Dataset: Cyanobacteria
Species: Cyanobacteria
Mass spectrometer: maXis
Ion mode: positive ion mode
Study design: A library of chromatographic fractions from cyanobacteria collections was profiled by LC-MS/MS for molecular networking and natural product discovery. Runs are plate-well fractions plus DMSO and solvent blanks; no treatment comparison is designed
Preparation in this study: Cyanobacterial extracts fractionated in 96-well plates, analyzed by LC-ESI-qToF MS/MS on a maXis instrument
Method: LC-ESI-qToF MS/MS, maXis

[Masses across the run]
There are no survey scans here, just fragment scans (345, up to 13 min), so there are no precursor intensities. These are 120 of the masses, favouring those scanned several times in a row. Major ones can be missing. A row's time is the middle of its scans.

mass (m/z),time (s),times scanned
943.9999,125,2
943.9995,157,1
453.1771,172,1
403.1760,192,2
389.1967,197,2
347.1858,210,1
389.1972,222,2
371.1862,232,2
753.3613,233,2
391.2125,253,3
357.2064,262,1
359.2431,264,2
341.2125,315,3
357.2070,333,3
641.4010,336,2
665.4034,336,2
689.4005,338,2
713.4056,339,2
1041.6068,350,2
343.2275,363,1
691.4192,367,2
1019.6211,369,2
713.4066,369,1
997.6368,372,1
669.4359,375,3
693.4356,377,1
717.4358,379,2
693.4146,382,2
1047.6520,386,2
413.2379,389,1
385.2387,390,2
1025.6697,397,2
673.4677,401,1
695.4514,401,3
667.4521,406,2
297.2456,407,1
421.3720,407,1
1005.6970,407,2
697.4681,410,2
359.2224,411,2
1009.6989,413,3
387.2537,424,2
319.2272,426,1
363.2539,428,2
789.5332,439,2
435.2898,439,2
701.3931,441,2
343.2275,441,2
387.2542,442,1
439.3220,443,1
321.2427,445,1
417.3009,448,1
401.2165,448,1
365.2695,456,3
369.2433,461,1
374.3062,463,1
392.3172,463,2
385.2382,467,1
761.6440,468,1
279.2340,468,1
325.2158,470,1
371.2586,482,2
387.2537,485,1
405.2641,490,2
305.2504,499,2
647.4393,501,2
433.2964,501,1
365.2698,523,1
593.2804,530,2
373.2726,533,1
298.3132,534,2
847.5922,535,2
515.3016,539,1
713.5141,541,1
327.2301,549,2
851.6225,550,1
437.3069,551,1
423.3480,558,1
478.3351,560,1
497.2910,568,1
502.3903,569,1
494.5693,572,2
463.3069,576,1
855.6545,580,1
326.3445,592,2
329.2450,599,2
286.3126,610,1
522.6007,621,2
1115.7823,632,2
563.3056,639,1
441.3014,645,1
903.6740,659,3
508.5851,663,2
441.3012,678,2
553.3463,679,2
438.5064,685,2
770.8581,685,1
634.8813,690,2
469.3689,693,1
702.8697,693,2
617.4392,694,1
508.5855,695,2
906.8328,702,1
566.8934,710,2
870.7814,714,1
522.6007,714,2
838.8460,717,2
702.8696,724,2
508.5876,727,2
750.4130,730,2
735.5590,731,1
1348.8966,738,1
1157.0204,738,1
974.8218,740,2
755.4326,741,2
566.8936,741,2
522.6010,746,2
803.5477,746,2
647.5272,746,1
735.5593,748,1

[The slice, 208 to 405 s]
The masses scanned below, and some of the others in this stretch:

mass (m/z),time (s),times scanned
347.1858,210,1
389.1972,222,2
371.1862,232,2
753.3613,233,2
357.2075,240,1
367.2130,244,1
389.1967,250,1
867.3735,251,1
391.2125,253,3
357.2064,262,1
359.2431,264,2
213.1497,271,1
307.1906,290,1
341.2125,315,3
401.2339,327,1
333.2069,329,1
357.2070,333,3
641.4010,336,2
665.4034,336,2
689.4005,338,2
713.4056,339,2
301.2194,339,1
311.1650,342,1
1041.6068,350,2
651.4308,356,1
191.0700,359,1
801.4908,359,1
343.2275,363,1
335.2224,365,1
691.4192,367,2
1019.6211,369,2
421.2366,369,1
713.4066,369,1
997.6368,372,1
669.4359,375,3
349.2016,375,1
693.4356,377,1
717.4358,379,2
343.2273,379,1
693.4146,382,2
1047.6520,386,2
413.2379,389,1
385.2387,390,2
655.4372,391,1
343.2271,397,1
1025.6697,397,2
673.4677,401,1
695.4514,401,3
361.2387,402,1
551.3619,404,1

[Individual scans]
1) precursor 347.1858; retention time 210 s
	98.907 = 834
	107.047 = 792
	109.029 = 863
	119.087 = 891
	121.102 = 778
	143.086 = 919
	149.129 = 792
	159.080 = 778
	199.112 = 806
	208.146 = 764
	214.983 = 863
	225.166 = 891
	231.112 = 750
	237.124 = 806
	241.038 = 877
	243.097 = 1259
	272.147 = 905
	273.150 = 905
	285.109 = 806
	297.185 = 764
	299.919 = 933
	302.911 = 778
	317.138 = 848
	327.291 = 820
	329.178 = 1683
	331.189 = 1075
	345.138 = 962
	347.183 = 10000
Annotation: Best ion formula, uncertain: C20H27O5+.

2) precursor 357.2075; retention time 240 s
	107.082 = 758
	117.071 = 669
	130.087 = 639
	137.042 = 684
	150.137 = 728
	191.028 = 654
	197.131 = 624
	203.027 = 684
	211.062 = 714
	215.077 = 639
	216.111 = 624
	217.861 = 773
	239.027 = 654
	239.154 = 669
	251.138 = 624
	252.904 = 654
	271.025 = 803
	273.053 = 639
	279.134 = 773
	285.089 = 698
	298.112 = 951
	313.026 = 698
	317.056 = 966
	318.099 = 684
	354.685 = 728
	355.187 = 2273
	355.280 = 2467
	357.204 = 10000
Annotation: Best ion formula, uncertain: C20H30NaO4+. Another ion of the same compound would help confirm this.

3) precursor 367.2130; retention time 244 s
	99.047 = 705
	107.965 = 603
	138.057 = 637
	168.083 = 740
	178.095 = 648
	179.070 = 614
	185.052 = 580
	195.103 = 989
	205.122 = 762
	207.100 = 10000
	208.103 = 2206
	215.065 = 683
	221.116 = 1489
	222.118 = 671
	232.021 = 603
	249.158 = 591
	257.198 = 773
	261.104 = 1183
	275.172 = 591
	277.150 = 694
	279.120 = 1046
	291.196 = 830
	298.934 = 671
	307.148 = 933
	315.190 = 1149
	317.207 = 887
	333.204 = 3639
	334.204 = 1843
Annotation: Best ion formula, uncertain: C18H32NaO6+. This scan alone may not settle the call.
Annotated peaks:
  307.148 C15H24NaO5+ (C3H8O lost)
  279.120 C13H20NaO5+ (C5H12O lost)
  221.116 C11H18NaO3+
  207.100 C10H16NaO3+
  195.103 C11H15O3+

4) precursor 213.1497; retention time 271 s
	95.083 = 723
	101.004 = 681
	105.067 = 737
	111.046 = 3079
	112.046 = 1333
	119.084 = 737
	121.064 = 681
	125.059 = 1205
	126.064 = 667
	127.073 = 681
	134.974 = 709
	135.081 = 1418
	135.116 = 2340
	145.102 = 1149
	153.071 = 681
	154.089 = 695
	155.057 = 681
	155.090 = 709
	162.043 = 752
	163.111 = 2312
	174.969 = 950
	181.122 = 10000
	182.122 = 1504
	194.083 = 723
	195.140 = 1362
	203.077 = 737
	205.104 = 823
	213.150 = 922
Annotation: Best ion formula, uncertain: C12H21O3+.
Annotated peaks:
  213.150 precursor
  195.140 C12H19O2+ (H2O lost)
  181.122 C11H17O2+ (CH4O lost)
  163.111 C11H15O+
  145.102 C11H13+
  135.116 C10H15+ (C2H6O3 lost)
  135.081 C9H11O+
  125.059 C7H9O2+ (C5H12O lost)
  119.084 C9H11+

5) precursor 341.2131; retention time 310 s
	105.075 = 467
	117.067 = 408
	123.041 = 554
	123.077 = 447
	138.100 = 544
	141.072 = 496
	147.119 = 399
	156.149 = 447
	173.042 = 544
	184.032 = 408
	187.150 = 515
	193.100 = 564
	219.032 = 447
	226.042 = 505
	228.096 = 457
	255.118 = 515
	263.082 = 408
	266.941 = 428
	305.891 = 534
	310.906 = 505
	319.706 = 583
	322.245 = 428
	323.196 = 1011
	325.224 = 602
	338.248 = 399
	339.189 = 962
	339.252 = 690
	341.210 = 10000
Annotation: Best ion formula, uncertain: C22H29O3+. This scan alone may not settle the call.

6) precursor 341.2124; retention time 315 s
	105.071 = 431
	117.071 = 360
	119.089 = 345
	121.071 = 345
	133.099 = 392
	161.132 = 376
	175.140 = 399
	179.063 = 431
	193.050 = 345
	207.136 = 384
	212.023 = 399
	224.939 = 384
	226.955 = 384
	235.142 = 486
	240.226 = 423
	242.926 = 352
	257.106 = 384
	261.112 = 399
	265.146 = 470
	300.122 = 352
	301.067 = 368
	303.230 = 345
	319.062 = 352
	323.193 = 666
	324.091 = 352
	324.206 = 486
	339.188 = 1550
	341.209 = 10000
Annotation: Best ion formula, uncertain: C22H29O3+. This scan alone may not settle the call.

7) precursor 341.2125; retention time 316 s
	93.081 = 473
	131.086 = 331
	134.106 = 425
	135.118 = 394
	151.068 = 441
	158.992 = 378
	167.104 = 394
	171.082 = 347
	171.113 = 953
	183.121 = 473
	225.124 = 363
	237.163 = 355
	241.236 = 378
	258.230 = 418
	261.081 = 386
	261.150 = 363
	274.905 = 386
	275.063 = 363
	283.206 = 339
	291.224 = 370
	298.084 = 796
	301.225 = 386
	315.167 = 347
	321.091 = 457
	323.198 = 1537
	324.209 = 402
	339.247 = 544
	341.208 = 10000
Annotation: Best ion formula, uncertain: C22H29O3+. This scan alone may not settle the call.

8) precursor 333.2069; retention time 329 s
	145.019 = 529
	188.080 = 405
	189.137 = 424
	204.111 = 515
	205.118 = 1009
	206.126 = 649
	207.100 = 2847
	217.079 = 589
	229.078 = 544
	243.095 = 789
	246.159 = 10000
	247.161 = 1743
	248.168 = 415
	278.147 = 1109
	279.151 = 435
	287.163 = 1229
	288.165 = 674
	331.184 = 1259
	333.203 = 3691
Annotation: Best ion formula, uncertain: C18H30NaO4+.
Annotated peaks:
  333.203 precursor
  287.163 C16H24NaO3+ (C2H6O lost)
  205.118 C11H18NaO2+
Ranked candidates for C18H30O4 [M+Na]+:
  CCC(C)C(=O)CC=CCC1CC1CC(O)C(CC)C(=O)O 0.06
  ketomycolic acid type-3 (XIII'), CCC(C)C(=O)CC1CC1CC=CCC(O)C(CC)C(=O)O 0.05
  none of these 0.89

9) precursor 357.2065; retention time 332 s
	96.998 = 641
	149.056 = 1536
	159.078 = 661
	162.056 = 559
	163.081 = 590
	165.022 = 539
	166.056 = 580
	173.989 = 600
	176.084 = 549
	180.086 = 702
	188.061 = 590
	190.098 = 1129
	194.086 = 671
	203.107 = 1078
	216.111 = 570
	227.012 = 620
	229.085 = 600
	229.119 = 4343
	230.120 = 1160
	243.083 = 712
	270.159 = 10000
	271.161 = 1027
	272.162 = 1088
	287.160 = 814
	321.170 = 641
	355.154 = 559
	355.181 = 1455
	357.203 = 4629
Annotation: Best ion formula, uncertain: C20H30NaO4+. Another ion of the same compound would help confirm this.
Annotated peaks:
  357.203 precursor
  287.160 C16H24NaO3+ (C4H6O lost)
  229.085 C12H14NaO3+
  203.107 C13H15O2+
  159.078 C9H12NaO+
  149.056 C7H10NaO2+

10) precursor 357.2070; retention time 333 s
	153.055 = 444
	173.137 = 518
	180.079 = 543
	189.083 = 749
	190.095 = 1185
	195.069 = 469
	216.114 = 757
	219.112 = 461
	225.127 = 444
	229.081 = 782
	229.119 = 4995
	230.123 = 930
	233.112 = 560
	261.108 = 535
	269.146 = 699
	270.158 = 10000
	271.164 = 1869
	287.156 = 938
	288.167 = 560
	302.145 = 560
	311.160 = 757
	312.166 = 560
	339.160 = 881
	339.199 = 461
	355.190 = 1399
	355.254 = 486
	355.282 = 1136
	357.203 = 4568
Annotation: Best ion formula, uncertain: C20H30NaO4+. Another ion of the same compound would help confirm this.
Annotated peaks:
  357.203 precursor
  311.160 C18H24NaO3+ (C2H6O lost)
  261.108 C13H18NaO4+ (C7H12 lost)
  233.112 C12H18NaO3+
  229.119 C13H18NaO2+
  229.081 C12H14NaO3+
  225.127 C14H18NaO+
  153.055 C8H9O3+

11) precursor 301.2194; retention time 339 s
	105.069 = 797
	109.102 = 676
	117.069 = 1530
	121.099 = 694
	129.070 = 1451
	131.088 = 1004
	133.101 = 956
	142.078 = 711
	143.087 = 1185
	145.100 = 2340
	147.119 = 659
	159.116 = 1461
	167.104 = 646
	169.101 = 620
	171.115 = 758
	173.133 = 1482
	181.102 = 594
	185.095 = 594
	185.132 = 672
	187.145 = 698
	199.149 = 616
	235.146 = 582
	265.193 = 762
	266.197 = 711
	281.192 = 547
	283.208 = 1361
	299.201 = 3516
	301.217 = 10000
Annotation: Best ion formula, uncertain: C20H29O2+. This scan alone may not settle the call.
Annotated peaks:
  301.217 precursor
  283.208 C20H27O+ (H2O lost)
  265.193 C20H25+ (2 H2O lost)
  235.146 C18H19+
  199.149 C15H19+
  185.132 C14H17+
  185.095 C13H13O+
  173.133 C13H17+
  169.101 C13H13+
  159.116 C12H15+
  145.100 C11H13+
  143.087 C11H11+
  133.101 C10H13+
  129.070 C10H9+
  121.099 C9H13+
  117.069 C9H9+
  109.102 C8H13+
  105.069 C8H9+

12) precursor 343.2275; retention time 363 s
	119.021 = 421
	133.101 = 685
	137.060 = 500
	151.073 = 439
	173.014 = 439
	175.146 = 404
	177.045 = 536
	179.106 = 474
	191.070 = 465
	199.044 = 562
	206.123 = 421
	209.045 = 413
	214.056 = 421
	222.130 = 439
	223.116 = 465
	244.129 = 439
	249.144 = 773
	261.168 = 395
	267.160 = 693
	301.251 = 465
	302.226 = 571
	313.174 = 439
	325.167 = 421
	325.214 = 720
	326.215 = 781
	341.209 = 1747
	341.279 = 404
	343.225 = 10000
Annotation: Best ion formula, uncertain: C20H32NaO3+. This scan alone may not settle the call.

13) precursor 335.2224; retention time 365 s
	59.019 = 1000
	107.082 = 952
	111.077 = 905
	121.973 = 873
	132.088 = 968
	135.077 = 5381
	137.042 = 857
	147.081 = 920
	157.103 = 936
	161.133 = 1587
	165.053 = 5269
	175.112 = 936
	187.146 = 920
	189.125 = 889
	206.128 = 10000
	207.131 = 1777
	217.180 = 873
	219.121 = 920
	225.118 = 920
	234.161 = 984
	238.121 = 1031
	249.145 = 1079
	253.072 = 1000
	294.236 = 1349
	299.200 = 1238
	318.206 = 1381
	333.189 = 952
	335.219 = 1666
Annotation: Best ion formula, uncertain: C18H32NaO4+. This scan alone may not settle the call.
Annotated peaks:
  335.219 precursor
  249.145 C13H22NaO3+ (C5H10O lost)
  217.180 C12H25O3+
  189.125 C11H18NaO+
  175.112 C12H15O+
  161.133 C12H17+
  147.081 C10H11O+
  135.077 C7H12NaO+
  111.077 C5H12NaO+

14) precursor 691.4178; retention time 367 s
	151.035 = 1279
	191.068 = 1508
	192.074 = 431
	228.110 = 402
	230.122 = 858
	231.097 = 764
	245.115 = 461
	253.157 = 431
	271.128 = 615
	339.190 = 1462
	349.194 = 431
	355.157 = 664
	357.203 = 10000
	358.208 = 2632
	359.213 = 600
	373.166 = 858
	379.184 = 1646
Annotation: Best ion formula, uncertain: C40H60NaO8+.
Annotated peaks:
  379.184 C22H28NaO4+
  355.157 C21H23O5+
  339.190 C20H28NaO3+
  271.128 C15H20NaO3+
  231.097 C12H16NaO3+

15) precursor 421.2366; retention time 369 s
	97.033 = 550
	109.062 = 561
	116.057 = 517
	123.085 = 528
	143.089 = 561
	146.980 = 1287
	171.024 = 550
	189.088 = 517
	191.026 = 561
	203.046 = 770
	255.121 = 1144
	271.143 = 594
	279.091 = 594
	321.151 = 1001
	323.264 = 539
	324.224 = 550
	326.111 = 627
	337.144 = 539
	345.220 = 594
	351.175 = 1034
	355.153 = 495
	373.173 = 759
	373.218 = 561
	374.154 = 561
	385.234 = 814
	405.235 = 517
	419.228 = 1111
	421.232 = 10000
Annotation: Best ion formula, uncertain: C18H39NaO7P+. This scan alone may not settle the call.

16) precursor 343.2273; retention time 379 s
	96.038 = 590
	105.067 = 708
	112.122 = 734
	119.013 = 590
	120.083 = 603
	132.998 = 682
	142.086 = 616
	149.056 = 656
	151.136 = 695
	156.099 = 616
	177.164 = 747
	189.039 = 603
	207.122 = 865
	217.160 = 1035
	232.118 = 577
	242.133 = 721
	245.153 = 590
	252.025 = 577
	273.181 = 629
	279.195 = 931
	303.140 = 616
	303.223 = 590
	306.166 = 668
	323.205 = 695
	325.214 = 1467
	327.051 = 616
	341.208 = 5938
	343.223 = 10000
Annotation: Best ion formula, uncertain: C20H32NaO3+. Another ion of the same compound would help confirm this.

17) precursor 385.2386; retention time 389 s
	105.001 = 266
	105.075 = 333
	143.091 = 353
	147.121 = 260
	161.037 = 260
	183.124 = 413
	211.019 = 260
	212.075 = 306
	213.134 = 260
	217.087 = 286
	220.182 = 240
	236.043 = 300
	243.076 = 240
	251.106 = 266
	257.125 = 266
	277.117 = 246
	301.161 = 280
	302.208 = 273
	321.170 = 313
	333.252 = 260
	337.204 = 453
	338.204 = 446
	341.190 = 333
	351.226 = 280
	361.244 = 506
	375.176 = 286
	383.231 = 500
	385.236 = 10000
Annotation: Best ion formula, uncertain: C22H34NaO4+. This scan alone may not settle the call.

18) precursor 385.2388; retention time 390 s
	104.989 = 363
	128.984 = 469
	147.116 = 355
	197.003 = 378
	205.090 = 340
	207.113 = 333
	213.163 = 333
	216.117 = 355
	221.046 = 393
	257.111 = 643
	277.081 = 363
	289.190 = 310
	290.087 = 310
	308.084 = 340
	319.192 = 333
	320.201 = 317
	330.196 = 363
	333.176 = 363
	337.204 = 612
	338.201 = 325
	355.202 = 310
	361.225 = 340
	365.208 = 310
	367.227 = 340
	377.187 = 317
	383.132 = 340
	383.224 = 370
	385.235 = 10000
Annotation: Best ion formula, uncertain: C24H33O4+. This scan alone may not settle the call.

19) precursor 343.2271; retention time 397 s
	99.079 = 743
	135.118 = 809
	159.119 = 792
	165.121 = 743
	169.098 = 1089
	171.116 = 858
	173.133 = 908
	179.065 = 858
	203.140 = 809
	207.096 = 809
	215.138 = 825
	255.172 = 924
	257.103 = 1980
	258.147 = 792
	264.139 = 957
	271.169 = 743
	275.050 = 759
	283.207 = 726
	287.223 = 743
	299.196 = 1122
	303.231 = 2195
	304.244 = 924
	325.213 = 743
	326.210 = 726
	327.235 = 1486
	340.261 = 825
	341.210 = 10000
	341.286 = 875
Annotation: Best ion formula, uncertain: C20H32NaO3+. Another ion of the same compound would help confirm this.

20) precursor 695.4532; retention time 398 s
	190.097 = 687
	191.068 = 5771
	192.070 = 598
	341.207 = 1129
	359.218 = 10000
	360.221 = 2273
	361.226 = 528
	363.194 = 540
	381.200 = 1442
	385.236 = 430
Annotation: Best ion formula, uncertain: C40H64NaO8+. This scan alone may not settle the call.
Annotated peaks:
  381.200 C22H30NaO4+
  191.068 C9H12NaO3+

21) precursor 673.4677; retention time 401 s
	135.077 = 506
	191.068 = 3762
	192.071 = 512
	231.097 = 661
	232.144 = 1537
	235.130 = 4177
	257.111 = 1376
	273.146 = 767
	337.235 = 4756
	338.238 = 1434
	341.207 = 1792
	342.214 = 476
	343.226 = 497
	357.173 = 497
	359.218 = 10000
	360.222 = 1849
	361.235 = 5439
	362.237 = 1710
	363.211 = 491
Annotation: Best ion formula, uncertain: C40H65O8+. Another ion of the same compound would help confirm this.
Annotated peaks:
  363.211 C28H27+
  361.235 C22H33O4+
  359.218 C22H31O4+
  357.173 C21H25O5+
  343.226 C22H31O3+
  337.235 C20H33O4+
  273.146 C17H21O3+
  235.130 C14H19O3+

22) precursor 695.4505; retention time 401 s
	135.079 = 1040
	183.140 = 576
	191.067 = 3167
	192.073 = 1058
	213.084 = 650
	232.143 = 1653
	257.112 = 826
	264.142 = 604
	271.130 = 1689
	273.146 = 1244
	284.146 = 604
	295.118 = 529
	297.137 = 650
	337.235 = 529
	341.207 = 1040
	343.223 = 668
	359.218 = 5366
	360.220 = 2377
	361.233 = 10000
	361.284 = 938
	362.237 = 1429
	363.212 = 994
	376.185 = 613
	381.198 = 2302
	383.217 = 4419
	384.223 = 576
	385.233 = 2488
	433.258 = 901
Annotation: Best ion formula, uncertain: C40H64NaO8+. This scan alone may not settle the call.
Annotated peaks:
  383.217 C22H32NaO4+
  361.233 C20H34NaO4+
  257.112 C14H18NaO3+
  191.067 C9H12NaO3+
  183.140 C11H19O2+

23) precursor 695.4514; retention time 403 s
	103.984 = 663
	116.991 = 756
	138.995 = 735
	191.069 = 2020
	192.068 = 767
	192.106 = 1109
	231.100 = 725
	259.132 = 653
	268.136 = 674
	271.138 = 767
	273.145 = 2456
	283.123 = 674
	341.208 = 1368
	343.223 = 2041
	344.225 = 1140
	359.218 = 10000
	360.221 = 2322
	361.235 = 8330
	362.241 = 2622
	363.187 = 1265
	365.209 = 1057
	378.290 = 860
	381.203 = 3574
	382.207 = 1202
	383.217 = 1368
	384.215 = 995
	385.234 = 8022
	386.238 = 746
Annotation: Best ion formula, uncertain: C40H64NaO8+. This scan alone may not settle the call.
Annotated peaks:
  383.217 C22H32NaO4+
  273.145 C15H22NaO3+
  271.138 C10H23O8+

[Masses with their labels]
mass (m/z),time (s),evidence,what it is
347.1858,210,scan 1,tentatively C20H27O5+
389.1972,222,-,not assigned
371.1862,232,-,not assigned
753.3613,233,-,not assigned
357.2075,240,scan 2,tentatively C20H30NaO4+
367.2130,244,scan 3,tentatively C18H32NaO6+
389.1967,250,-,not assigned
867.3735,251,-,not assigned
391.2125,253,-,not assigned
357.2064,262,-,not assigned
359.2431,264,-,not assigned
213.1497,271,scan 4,tentatively C12H21O3+
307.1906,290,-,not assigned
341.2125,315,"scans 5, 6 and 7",tentatively C22H29O3+
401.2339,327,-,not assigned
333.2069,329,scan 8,tentatively C18H30NaO4+
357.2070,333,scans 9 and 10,tentatively C20H30NaO4+
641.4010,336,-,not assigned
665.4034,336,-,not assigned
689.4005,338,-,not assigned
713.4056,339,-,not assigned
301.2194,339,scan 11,tentatively C20H29O2+
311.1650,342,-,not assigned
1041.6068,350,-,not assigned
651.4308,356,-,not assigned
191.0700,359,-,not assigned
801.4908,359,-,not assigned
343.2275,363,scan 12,tentatively C20H32NaO3+
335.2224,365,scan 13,tentatively C18H32NaO4+
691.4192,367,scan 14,tentatively C40H60NaO8+
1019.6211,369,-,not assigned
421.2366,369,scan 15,tentatively C18H39NaO7P+
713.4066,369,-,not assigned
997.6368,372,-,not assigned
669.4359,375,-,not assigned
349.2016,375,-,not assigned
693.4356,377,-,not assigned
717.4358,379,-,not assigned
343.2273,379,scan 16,tentatively C20H32NaO3+
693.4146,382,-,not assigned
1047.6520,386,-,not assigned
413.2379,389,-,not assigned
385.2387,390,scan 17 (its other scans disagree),tentatively C22H34NaO4+
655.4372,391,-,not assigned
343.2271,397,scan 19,tentatively C20H32NaO3+
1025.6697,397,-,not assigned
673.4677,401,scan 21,tentatively C40H65O8+
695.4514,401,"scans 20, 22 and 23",tentatively C40H64NaO8+
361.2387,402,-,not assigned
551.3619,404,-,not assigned